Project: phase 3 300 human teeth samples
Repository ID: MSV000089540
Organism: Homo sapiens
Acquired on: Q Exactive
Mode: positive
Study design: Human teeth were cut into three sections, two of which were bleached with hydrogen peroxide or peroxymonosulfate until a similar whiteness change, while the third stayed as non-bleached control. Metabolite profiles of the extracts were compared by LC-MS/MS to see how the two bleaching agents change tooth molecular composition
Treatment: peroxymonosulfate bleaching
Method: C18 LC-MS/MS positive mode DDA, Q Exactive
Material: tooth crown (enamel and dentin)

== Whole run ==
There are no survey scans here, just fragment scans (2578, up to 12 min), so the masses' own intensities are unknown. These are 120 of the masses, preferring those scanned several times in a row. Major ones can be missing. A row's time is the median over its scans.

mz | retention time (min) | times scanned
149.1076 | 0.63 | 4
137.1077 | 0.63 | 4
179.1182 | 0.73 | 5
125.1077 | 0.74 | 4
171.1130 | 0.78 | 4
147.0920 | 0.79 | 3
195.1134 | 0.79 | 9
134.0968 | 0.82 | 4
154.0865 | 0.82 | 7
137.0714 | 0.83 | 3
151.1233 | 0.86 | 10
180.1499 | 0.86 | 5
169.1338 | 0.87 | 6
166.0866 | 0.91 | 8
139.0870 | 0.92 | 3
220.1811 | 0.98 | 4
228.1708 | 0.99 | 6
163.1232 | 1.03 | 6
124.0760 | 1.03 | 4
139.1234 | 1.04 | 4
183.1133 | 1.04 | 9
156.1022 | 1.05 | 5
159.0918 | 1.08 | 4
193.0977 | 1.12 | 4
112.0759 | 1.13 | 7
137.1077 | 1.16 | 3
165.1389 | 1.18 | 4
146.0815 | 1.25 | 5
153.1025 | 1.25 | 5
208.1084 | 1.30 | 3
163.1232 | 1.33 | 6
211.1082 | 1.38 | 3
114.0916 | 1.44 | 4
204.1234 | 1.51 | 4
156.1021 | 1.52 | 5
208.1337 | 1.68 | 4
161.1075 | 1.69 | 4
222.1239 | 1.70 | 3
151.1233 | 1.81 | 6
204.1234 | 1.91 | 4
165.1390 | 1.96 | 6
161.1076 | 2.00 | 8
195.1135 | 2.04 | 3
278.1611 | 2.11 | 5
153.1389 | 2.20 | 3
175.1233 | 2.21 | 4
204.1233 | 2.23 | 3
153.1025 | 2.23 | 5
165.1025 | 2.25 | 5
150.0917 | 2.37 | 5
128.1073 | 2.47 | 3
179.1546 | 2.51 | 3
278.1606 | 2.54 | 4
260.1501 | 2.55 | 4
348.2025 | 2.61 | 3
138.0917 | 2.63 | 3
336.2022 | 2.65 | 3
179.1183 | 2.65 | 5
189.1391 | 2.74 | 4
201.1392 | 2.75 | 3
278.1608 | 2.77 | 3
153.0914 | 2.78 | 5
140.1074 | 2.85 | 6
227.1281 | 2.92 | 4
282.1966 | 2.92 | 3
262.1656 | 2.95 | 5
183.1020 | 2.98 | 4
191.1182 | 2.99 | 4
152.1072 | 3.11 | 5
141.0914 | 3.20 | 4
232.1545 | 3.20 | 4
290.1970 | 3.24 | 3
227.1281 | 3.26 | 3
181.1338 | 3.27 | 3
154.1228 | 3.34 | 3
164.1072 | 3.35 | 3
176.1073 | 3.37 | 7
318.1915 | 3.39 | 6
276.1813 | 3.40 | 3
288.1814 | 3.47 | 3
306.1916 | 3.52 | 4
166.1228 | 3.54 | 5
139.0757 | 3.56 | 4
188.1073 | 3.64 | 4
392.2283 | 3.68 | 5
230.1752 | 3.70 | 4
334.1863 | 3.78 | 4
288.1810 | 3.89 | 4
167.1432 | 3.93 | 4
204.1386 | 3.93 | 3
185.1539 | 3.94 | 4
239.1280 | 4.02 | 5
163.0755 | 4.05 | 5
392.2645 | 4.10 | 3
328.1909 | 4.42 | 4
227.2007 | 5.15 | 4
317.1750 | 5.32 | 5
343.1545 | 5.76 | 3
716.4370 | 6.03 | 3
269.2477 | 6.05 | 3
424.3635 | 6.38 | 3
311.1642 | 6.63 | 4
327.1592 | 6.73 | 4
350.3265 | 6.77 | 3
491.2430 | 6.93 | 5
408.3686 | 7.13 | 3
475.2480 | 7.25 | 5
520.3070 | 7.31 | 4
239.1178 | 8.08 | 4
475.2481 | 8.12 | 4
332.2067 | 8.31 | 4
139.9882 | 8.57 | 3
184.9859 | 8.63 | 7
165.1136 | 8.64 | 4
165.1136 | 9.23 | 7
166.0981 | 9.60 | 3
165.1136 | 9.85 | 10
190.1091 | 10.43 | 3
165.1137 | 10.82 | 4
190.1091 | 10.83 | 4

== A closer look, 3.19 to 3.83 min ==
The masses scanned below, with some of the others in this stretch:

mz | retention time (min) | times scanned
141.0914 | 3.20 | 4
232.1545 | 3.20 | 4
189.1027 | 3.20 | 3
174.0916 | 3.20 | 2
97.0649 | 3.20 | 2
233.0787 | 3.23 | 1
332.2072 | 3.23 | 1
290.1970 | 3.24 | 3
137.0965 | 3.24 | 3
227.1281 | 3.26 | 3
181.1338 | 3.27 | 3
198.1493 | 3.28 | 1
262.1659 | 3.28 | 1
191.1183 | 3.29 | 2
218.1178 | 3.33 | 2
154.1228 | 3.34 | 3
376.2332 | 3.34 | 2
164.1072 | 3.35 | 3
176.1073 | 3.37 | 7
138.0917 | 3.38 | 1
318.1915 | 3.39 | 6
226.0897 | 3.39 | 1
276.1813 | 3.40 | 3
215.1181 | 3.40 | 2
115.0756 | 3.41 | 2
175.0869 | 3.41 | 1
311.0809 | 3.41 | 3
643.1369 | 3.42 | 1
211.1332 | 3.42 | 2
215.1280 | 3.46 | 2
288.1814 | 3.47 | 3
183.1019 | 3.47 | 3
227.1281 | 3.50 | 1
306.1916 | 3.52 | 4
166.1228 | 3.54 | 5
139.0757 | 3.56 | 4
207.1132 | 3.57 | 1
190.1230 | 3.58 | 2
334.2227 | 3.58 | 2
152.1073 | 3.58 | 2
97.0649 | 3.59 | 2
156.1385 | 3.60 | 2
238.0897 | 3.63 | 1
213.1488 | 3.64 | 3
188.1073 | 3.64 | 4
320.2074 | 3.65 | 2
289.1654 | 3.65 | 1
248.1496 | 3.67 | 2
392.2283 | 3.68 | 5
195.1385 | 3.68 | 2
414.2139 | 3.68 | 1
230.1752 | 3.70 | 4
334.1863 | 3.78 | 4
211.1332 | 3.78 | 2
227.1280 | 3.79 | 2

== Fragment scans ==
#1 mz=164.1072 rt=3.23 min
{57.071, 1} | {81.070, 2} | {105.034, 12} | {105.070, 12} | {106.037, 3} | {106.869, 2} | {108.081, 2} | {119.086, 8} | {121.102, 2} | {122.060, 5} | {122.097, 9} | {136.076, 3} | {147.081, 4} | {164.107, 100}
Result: Composition C10H14NO+; not identified further.
Peak formulas, by exact mass: 57.071 C4H9+; 81.070 C6H9+ (loss of C4H5NO); 105.034 C7H5O+ (loss of C3H9N); 105.070 C8H9+ (loss of C2H5NO); 108.081 C7H10N+ (loss of C3H4O); 119.086 C9H11+ (loss of CH3NO); 121.102 C9H13+ (loss of HNCO); 122.060 C7H8NO+ (loss of C3H6); 122.097 C8H12N+ (loss of C2H2O); 136.076 C8H10NO+ (loss of C2H4); 147.081 C10H11O+ (loss of NH3); 164.107 precursor

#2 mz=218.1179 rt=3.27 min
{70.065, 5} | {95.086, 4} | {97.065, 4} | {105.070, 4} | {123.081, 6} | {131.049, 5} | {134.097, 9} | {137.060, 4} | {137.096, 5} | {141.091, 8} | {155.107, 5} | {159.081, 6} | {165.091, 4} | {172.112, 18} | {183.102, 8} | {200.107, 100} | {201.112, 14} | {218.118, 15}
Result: C13H16NO2+; most likely C13H15NO2 as [M+H]+. No structure assigned.
Peak formulas, by exact mass: 70.065 C4H8N+; 95.086 C7H11+; 97.065 C6H9O+; 105.070 C8H9+; 123.081 C8H11O+ (loss of C5H5NO); 131.049 C9H7O+ (loss of C4H9NO); 134.097 C9H12N+ (loss of C4H4O2); 137.060 C8H9O2+ (loss of C5H7N); 137.096 C9H13O+ (loss of C4H3NO); 141.091 C8H13O2+ (loss of C5H3N); 159.081 C11H11O+ (loss of C2H5NO); 165.091 C10H13O2+ (loss of C3H3N); 172.112 C12H14N+ (loss of CH2O2); 200.107 C13H14NO+ (loss of H2O); 218.118 precursor

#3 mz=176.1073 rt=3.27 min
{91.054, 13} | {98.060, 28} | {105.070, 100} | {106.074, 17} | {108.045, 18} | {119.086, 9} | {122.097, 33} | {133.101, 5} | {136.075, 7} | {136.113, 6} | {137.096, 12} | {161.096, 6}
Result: Composition C11H14NO+; not identified further.
Peak formulas, by exact mass: 91.054 C7H7+ (loss of C4H7NO); 98.060 C5H8NO+ (loss of C6H6); 105.070 C8H9+ (loss of C3H5NO); 108.045 C6H6NO+ (loss of C5H8); 119.086 C9H11+ (loss of C2H3NO); 122.097 C8H12N+ (loss of C3H2O); 133.101 C10H13+ (loss of HNCO); 136.075 C8H10NO+ (loss of C3H4); 137.096 C9H13O+ (loss of C2HN)

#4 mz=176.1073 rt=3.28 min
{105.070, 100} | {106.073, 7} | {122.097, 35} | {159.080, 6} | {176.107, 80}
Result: Composition C11H14NO+; not identified further.
Peak formulas, by exact mass: 105.070 C8H9+ (loss of C3H5NO); 122.097 C8H12N+ (loss of C3H2O); 159.080 C11H11O+ (loss of NH3); 176.107 precursor

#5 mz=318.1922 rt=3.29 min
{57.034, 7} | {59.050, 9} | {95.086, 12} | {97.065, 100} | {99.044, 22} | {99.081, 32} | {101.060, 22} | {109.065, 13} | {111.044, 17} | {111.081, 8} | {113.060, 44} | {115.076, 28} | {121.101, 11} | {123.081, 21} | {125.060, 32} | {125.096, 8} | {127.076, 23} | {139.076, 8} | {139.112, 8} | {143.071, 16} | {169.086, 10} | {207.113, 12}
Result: C15H28NO6+; most likely C15H24O6 as [M+NH4]+. No structure assigned.
Peak formulas, by exact mass: 57.034 C3H5O+; 59.050 C3H7O+; 95.086 C7H11+; 97.065 C6H9O+; 99.044 C5H7O2+; 99.081 C6H11O+; 101.060 C5H9O2+; 109.065 C7H9O+; 111.044 C6H7O2+; 111.081 C7H11O+; 113.060 C6H9O2+; 115.076 C6H11O2+; 121.101 C9H13+; 123.081 C8H11O+; 125.060 C7H9O2+; 125.096 C8H13O+; 127.076 C7H11O2+; 139.076 C8H11O2+; 139.112 C9H15O+; 143.071 C7H11O3+; 169.086 C9H13O3+

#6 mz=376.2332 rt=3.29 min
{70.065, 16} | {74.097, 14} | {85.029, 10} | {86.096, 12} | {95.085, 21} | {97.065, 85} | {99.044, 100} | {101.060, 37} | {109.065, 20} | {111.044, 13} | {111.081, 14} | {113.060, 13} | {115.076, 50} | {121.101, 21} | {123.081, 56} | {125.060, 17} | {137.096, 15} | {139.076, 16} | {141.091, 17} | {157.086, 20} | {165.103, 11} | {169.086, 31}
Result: Composition C18H34NO7+; not identified further.
Peak formulas, by exact mass: 85.029 C4H5O2+; 95.085 C7H11+; 97.065 C6H9O+; 99.044 C5H7O2+; 101.060 C5H9O2+; 109.065 C7H9O+; 111.044 C6H7O2+; 111.081 C7H11O+; 113.060 C6H9O2+; 115.076 C6H11O2+; 121.101 C9H13+; 123.081 C8H11O+; 125.060 C7H9O2+; 137.096 C9H13O+; 139.076 C8H11O2+; 141.091 C8H13O2+; 157.086 C8H13O3+; 169.086 C9H13O3+

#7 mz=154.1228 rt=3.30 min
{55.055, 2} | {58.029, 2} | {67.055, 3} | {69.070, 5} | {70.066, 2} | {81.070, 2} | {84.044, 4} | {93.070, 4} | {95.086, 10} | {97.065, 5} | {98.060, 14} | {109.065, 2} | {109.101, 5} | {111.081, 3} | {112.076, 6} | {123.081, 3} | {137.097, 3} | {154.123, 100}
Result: Composition C9H16NO+; not identified further.
Peak formulas, by exact mass: 55.055 C4H7+ (loss of C5H9NO); 58.029 C2H4NO+ (loss of C7H12); 67.055 C5H7+ (loss of C4H9NO); 69.070 C5H9+ (loss of C4H7NO); 70.066 C4H8N+ (loss of C5H8O); 81.070 C6H9+ (loss of C3H7NO); 84.044 C4H6NO+ (loss of C5H10); 93.070 C7H9+ (loss of C2H7NO); 95.086 C7H11+ (loss of C2H5NO); 97.065 C6H9O+ (loss of C3H7N); 98.060 C5H8NO+ (loss of C4H8); 109.065 C7H9O+ (loss of C2H7N); 109.101 C8H13+ (loss of CH3NO); 111.081 C7H11O+ (loss of C2H5N); 112.076 C6H10NO+ (loss of C3H6); 123.081 C8H11O+ (loss of CH5N); 137.097 C9H13O+ (loss of NH3); 154.123 precursor

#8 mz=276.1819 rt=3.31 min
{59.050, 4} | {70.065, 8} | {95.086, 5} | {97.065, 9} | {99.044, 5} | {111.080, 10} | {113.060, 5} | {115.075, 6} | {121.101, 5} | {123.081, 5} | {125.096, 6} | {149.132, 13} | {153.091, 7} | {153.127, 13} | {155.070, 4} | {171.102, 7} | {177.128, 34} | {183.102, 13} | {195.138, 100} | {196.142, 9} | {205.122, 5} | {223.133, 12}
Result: C13H26NO5+; most likely C13H22O5 as [M+NH4]+. No structure assigned.
Peak formulas, by exact mass: 59.050 C3H7O+; 95.086 C7H11+; 97.065 C6H9O+; 99.044 C5H7O2+; 111.080 C7H11O+; 113.060 C6H9O2+; 115.075 C6H11O2+; 121.101 C9H13+; 123.081 C8H11O+; 125.096 C8H13O+; 149.132 C11H17+; 153.127 C10H17O+; 171.102 C9H15O3+; 177.128 C12H17O+; 183.102 C10H15O3+; 195.138 C12H19O2+; 205.122 C13H17O2+; 223.133 C13H19O3+ (loss of 2 H2O + NH3)

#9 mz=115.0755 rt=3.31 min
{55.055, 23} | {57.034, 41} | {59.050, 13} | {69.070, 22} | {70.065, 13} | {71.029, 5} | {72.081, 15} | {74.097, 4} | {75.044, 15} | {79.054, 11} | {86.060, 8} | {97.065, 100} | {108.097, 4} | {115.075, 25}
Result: Level 4: C6H11O2+.
Peak formulas, by exact mass: 55.055 C4H7+ (loss of C2H4O2); 57.034 C3H5O+ (loss of C3H6O); 59.050 C3H7O+ (loss of C3H4O); 69.070 C5H9+ (loss of CH2O2); 75.044 C3H7O2+ (loss of C3H4); 79.054 C6H7+ (loss of 2 H2O); 97.065 C6H9O+ (loss of H2O); 115.075 precursor

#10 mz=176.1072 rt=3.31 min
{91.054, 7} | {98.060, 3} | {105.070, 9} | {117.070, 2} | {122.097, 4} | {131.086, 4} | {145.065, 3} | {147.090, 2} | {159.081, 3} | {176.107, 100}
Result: Composition C11H14NO+; not identified further.
Peak formulas, by exact mass: 91.054 C7H7+ (loss of C4H7NO); 98.060 C5H8NO+ (loss of C6H6); 105.070 C8H9+ (loss of C3H5NO); 117.070 C9H9+ (loss of C2H5NO); 122.097 C8H12N+ (loss of C3H2O); 131.086 C10H11+ (loss of CH3NO); 145.065 C10H9O+ (loss of CH5N); 159.081 C11H11O+ (loss of NH3); 176.107 precursor

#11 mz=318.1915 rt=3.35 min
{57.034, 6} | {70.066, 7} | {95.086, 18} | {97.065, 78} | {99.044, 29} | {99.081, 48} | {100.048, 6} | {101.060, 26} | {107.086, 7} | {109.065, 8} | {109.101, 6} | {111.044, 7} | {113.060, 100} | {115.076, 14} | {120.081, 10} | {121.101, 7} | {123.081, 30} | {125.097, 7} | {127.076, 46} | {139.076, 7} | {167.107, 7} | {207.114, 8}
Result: C15H28NO6+; most likely C15H24O6 as [M+NH4]+. No structure assigned.
Peak formulas, by exact mass: 57.034 C3H5O+; 95.086 C7H11+; 97.065 C6H9O+; 99.044 C5H7O2+; 99.081 C6H11O+; 101.060 C5H9O2+; 107.086 C8H11+; 109.065 C7H9O+; 109.101 C8H13+; 111.044 C6H7O2+; 113.060 C6H9O2+; 115.076 C6H11O2+; 121.101 C9H13+; 123.081 C8H11O+; 125.097 C8H13O+; 127.076 C7H11O2+; 139.076 C8H11O2+; 167.107 C10H15O2+

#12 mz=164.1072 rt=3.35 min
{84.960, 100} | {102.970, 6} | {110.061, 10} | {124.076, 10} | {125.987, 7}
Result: Composition C10H14NO+; not identified further. This scan alone may not settle the call. Some main peaks are unassigned, so the spectrum may be mixed.

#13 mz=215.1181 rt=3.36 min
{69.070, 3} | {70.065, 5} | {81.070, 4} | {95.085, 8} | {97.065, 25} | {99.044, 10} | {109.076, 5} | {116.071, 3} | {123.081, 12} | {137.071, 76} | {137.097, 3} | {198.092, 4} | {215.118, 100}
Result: [M+H]+ of C13H14N2O; a weak lead is Butrepyrazinone, Cc1nc(Cc2ccccc2)c(=O)[nH]c1C or something close to it.
Structure candidates for C13H14N2O [M+H]+, most likely first: Butrepyrazinone, Cc1nc(Cc2ccccc2)c(=O)[nH]c1C 0.39; 5-benzyl-4,6-dimethyl-1H-pyrimidin-2-one, Cc1nc(=O)[nH]c(C)c1Cc1ccccc1 0.04; not listed 0.57
Peak formulas, by exact mass: 69.070 C5H9+; 70.065 C4H8N+; 81.070 C6H9+; 95.085 C7H11+; 97.065 C6H9O+; 109.076 C6H9N2+; 123.081 C8H11O+ (loss of C5H4N2); 137.071 C7H9N2O+ (loss of C6H6); 137.097 C9H13O+ (loss of C4H2N2); 198.092 C13H12NO+ (loss of NH3); 215.118 precursor

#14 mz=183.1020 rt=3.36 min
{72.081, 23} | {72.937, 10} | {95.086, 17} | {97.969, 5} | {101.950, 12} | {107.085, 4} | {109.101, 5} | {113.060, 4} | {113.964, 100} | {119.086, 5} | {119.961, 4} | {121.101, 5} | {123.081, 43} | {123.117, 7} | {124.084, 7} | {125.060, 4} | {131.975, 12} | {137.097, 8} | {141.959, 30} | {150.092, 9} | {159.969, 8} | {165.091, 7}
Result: C10H15O3+; most likely C10H14O3 as [M+H]+. No structure assigned. Some main peaks are unassigned, so the spectrum may be mixed.

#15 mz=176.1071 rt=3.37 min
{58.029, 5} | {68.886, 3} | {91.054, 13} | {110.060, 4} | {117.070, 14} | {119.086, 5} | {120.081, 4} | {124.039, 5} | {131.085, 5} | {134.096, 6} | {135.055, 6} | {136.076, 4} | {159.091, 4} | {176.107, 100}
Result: C11H14NO+; most likely C11H13NO as [M+H]+. No structure assigned.
Peak formulas, by exact mass: 58.029 C2H4NO+; 91.054 C7H7+ (loss of C4H7NO); 110.060 C6H8NO+ (loss of C5H6); 117.070 C9H9+ (loss of C2H5NO); 119.086 C9H11+ (loss of C2H3NO); 120.081 C8H10N+ (loss of C3H4O); 131.085 C10H11+ (loss of CH3NO); 134.096 C9H12N+ (loss of C2H2O); 136.076 C8H10NO+ (loss of C3H4); 176.107 precursor

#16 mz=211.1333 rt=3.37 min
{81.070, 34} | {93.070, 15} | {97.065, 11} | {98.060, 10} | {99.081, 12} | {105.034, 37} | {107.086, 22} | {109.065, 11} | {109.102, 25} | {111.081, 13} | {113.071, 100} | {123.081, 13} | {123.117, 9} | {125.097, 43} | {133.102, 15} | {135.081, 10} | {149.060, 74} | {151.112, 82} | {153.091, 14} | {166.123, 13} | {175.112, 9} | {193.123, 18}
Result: C12H19O3+; most likely C12H18O3 as [M+H]+. No structure assigned.
Peak formulas, by exact mass: 81.070 C6H9+; 93.070 C7H9+; 97.065 C6H9O+; 99.081 C6H11O+; 105.034 C7H5O+; 107.086 C8H11+; 109.065 C7H9O+; 109.102 C8H13+; 111.081 C7H11O+; 123.081 C8H11O+ (loss of C4H8O2); 123.117 C9H15+ (loss of C3H4O3); 125.097 C8H13O+ (loss of C4H6O2); 133.102 C10H13+ (loss of C2H6O3); 135.081 C9H11O+ (loss of C3H8O2); 149.060 C9H9O2+; 151.112 C10H15O+ (loss of C2H4O2); 153.091 C9H13O2+ (loss of C3H6O); 175.112 C12H15O+ (loss of 2 H2O); 193.123 C12H17O2+ (loss of H2O)

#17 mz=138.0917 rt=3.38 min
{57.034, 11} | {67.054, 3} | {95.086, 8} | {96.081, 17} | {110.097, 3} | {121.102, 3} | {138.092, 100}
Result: C8H12NO+; most likely C8H11NO as [M+H]+. No structure assigned.
Structure candidates for C8H11NO [M+H]+, most likely first: 2-Acetyl-1-ethylpyrrole, CCn1cccc1C(C)=O 0.19; 3-[(Z)-2-(methylideneamino)ethenyl]pent-3-en-2-one, C=NC=CC(=CC)C(C)=O 0.04; 4,5-dimethyl-1,3-dihydroazepin-2-one, CC1=C(C)CC(=O)NC=C1 0.03; not listed 0.74
Peak formulas, by exact mass: 57.034 C3H5O+ (loss of C5H7N); 67.054 C5H7+ (loss of C3H5NO); 95.086 C7H11+ (loss of HNCO); 96.081 C6H10N+ (loss of C2H2O); 110.097 C7H12N+ (loss of CO); 138.092 precursor

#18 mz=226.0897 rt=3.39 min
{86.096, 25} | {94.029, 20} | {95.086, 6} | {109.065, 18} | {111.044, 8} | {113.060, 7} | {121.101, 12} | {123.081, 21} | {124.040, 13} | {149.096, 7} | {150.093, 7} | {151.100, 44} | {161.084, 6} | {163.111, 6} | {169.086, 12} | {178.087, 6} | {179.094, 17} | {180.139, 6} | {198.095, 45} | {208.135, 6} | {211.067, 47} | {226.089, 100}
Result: Level 4: C11H15NO2S | [M+H]+.
Peak formulas, by exact mass: 86.096 C5H12N+; 94.029 C5H4NO+; 95.086 C7H11+; 109.065 C7H9O+; 111.044 C6H7O2+; 113.060 C6H9O2+; 121.101 C9H13+; 123.081 C8H11O+; 124.040 C6H6NO2+; 149.096 C10H13O+ (loss of CH3NOS); 151.100 C9H13NO+•; 161.084 C10H11NO+•; 163.111 C11H15O+ (loss of HNOS); 178.087 C10H12NO2+ (loss of CH4S); 179.094 C10H13NO2+•; 198.095 C10H16NOS+ (loss of CO); 211.067 C10H13NO2S+•; 226.089 precursor

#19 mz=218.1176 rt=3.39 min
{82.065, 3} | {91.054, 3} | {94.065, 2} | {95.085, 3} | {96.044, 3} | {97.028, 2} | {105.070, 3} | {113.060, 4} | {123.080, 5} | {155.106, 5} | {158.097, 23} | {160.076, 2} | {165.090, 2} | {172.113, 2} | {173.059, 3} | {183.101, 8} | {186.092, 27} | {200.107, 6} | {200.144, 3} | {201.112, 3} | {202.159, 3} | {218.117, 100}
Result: Composition C13H16NO2+; not identified further.
Peak formulas, by exact mass: 82.065 C5H8N+; 91.054 C7H7+; 94.065 C6H8N+; 95.085 C7H11+; 96.044 C5H6NO+; 97.028 C5H5O2+; 105.070 C8H9+; 113.060 C6H9O2+; 123.080 C8H11O+ (loss of C5H5NO); 158.097 C11H12N+ (loss of C2H4O2); 160.076 C10H10NO+ (loss of C3H6O); 172.113 C12H14N+ (loss of CH2O2); 186.092 C12H12NO+ (loss of CH4O); 200.107 C13H14NO+ (loss of H2O); 218.117 precursor

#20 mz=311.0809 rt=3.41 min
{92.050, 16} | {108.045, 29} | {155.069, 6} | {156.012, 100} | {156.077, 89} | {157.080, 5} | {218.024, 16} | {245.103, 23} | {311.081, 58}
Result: Level 2: Sulfadimethoxine | C12H14N4O4S | [M+H]+ | COc1cc(NS(=O)(=O)c2ccc(N)cc2)nc(OC)n1 Ambiguous: Sulfadoxine (COc1ncnc(NS(=O)(=O)c2ccc(N)cc2)c1OC) fits too.
Peak formulas, by exact mass: 92.050 C6H6N+; 108.045 C6H6NO+; 156.012 C6H6NO2S+; 156.077 C6H10N3O2+; 218.024 C6H8N3O4S+ (loss of C6H7N); 245.103 C12H13N4O2+ (loss of H2O2S); 311.081 precursor

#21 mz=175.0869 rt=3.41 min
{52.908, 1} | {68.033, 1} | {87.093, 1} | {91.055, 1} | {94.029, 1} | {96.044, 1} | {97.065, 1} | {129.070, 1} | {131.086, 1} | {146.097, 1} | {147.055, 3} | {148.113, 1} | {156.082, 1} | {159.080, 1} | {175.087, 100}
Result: Composition C10H11N2O+; not identified further.
Structure candidates for C10H10N2O [M+H]+, most likely first: 2,3-dihydro-1H-pyrazolo[1,2-a]indazol-5-one, O=c1c2ccccc2n2n1CCC2 0.13; 2-oxo-5,6,7,8-tetrahydro-1H-quinoline-3-carbonitrile, N#Cc1cc2c([nH]c1=O)CCCC2 0.04; not listed 0.83
Peak formulas, by exact mass: 91.055 C7H7+ (loss of C3H4N2O); 94.029 C5H4NO+ (loss of C5H7N); 96.044 C5H6NO+ (loss of C5H5N); 97.065 C6H9O+ (loss of C4H2N2); 147.055 C8H7N2O+ (loss of C2H4); 175.087 precursor

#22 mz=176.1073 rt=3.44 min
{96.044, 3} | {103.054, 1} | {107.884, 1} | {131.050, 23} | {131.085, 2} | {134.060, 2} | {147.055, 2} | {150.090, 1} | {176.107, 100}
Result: C11H14NO+; most likely C11H13NO as [M+H]+. No structure assigned.
Structure candidates for C11H13NO [M+H]+, most likely first: N,N-dimethyl-3-phenylprop-2-enamide, CN(C)C(=O)C=Cc1ccccc1 0.31; not listed 0.69
Peak formulas, by exact mass: 96.044 C5H6NO+ (loss of C6H8); 103.054 C8H7+ (loss of C3H7NO); 131.050 C9H7O+ (loss of C2H7N); 131.085 C10H11+ (loss of CH3NO); 134.060 C8H8NO+ (loss of C3H6); 176.107 precursor

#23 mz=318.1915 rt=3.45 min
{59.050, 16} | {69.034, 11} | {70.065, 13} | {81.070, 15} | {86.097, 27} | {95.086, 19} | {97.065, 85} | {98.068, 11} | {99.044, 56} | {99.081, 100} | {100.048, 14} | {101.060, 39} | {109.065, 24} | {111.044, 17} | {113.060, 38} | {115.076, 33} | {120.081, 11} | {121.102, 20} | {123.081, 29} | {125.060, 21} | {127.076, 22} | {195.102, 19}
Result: Composition C15H28NO6+; not identified further.
Peak formulas, by exact mass: 59.050 C3H7O+; 69.034 C4H5O+; 81.070 C6H9+; 95.086 C7H11+; 97.065 C6H9O+; 99.044 C5H7O2+; 99.081 C6H11O+; 101.060 C5H9O2+; 109.065 C7H9O+; 111.044 C6H7O2+; 113.060 C6H9O2+; 115.076 C6H11O2+; 121.102 C9H13+; 123.081 C8H11O+; 125.060 C7H9O2+; 127.076 C7H11O2+

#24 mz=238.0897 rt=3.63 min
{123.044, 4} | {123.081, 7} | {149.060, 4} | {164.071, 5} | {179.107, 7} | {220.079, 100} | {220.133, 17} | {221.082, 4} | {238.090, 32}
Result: Composition C12H16NO2S+; not identified further.
Peak formulas, by exact mass: 123.044 C7H7O2+; 123.081 C8H11O+; 149.060 C9H9O2+ (loss of C3H7NS); 164.071 C9H10NO2+ (loss of C3H6S); 179.107 C11H15O2+ (loss of CHNS); 220.079 C12H14NOS+ (loss of H2O); 238.090 precursor

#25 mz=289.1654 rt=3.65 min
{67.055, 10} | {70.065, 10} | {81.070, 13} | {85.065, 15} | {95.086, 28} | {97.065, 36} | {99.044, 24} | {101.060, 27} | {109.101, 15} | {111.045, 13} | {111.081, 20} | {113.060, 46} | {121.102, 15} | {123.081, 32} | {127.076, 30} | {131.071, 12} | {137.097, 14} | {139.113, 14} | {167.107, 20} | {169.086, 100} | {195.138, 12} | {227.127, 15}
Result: Mass differences fit C6H12O6 to 109.101. By mass alone: 167.107 C10H15O2+, 139.113 C9H15O+, 137.097 C9H13O+, 131.071 C6H11O3+, 127.076 C7H11O2+, 123.081 C8H11O+, 121.102 C9H13+, 113.060 C6H9O2+, 111.081 C7H11O+, 111.045 C6H7O2+, 109.101 C8H13+, 101.060 C5H9O2+, 99.044 C5H7O2+, 97.065 C6H9O+, 95.086 C7H11+, 85.065 C5H9O+, 81.070 C6H9+, 70.065 C4H8N+, 67.055 C5H7+.

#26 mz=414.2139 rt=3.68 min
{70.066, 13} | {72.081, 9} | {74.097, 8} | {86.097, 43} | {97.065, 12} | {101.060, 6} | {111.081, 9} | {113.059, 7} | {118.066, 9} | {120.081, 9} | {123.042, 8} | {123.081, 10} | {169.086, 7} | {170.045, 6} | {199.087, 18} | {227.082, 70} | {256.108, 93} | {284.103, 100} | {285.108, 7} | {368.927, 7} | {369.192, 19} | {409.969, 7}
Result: Composition C21H28N5O4+; not identified further.
Peak formulas, by exact mass: 70.066 C4H8N+; 72.081 C4H10N+; 74.097 C4H12N+; 86.097 C5H12N+; 97.065 C6H9O+; 101.060 C5H9O2+; 111.081 C7H11O+; 113.059 C6H9O2+; 118.066 C8H8N+; 120.081 C8H10N+; 123.081 C8H11O+; 169.086 C9H13O3+; 170.045 C7H8NO4+; 199.087 C12H11N2O+; 227.082 C13H11N2O2+; 256.108 C14H14N3O2+; 284.103 C15H14N3O3+; 369.192 C20H25N4O3+ (loss of CH3NO)

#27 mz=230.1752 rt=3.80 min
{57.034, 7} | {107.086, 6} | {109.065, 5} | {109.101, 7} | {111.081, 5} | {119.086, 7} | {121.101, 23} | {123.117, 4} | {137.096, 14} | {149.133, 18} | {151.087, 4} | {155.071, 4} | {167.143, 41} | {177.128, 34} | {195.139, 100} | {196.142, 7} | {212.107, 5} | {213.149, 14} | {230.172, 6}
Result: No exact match. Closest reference: 2-((1S)-1-Hydroxypentyl)-4-methoxy-2,3-dihydropyran-6-one, CCCCC(O)C1CC(OC)=CC(=O)O1 ([M+NH4]+ 232.1543), shifted by -1.9793 (+CH2 -O). (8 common, 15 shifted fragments) So [M+NH4]+ of C12H20O3. Treat the relationship as a lead only.
Peak formulas, by exact mass: 107.086 C8H11+; 109.065 C7H9O+; 109.101 C8H13+; 111.081 C7H11O+; 119.086 C9H11+; 121.101 C9H13+; 137.096 C9H13O+; 149.133 C11H17+; 167.143 C11H19O+ (loss of CH5NO2); 177.128 C12H17O+ (loss of 2 H2O + NH3); 195.139 C12H19O2+ (loss of H2O + NH3); 213.149 C12H21O3+ (loss of NH3)

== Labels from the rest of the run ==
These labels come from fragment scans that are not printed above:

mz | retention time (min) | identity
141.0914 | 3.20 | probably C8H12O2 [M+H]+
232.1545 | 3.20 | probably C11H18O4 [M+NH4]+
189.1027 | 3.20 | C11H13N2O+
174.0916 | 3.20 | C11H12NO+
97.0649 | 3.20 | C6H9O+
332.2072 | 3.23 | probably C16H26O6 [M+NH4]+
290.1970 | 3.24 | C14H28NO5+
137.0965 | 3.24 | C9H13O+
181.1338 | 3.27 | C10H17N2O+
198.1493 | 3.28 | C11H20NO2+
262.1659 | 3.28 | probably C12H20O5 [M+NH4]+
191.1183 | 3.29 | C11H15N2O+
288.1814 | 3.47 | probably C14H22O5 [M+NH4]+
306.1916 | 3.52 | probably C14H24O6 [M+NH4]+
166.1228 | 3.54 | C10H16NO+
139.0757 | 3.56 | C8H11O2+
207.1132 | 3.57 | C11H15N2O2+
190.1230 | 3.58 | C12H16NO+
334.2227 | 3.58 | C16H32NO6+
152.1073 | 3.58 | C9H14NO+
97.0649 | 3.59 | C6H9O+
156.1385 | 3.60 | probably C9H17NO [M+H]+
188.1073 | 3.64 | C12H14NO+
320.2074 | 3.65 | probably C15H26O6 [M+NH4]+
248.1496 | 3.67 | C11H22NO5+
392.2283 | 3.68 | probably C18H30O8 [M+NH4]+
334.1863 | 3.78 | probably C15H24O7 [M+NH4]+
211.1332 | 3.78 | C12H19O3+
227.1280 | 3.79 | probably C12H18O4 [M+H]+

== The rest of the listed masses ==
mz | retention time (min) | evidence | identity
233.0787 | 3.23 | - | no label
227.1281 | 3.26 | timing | probably [M+H-H2O]+ of the molecule that gives 262.1659 (C12H20O5)
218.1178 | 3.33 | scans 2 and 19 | probably C13H15NO2 [M+H]+
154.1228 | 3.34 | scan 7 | C9H16NO+
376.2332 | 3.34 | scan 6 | C18H34NO7+
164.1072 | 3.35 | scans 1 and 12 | C10H14NO+
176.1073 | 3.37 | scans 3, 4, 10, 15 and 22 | probably C11H13NO [M+H]+
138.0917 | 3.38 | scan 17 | probably C8H11NO [M+H]+
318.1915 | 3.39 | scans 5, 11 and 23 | probably C15H24O6 [M+NH4]+
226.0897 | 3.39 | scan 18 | probably C11H15NO2S [M+H]+
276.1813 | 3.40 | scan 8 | probably C13H22O5 [M+NH4]+
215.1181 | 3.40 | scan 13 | tentatively Butrepyrazinone or an isomer, C13H14N2O [M+H]+
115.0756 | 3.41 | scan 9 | C6H11O2+
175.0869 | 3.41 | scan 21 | C10H11N2O+
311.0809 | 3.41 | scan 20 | putatively Sulfadimethoxine or an isomer, C12H14N4O4S [M+H]+, often an added standard
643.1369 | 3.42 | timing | probably [2M+Na]+ of the molecule that gives 311.0809 (putatively Sulfadimethoxine or an isomer), often an added standard
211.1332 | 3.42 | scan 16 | probably C12H18O3 [M+H]+
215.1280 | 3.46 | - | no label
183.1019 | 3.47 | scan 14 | probably C10H14O3 [M+H]+ (the spectrum may be mixed)
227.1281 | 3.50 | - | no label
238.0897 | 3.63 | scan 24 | C12H16NO2S+
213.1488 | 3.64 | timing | probably [M+H]+ of the molecule that gives 230.1752 (C12H20O3)
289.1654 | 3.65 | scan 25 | no label
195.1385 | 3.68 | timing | probably [M+H-H2O]+ of the molecule that gives 230.1752 (C12H20O3)
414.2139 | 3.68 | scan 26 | C21H28N5O4+
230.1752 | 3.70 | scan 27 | probably C12H20O3 [M+NH4]+

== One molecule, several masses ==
- At 3.28 min, 2 masses probably come from one molecule, C12H20O5: 262.1659 [M+NH4]+ and 227.1281 [M+H-H2O]+.
- At 3.41 min, 2 masses probably come from one molecule, putatively Sulfadimethoxine or an isomer (C12H14N4O4S), often an added standard: 311.0809 [M+H]+ and 643.1369 [2M+Na]+.
- At 3.70 min, 3 masses probably come from one molecule, C12H20O3: 230.1752 [M+NH4]+, 213.1488 [M+H]+ and 195.1385 [M+H-H2O]+.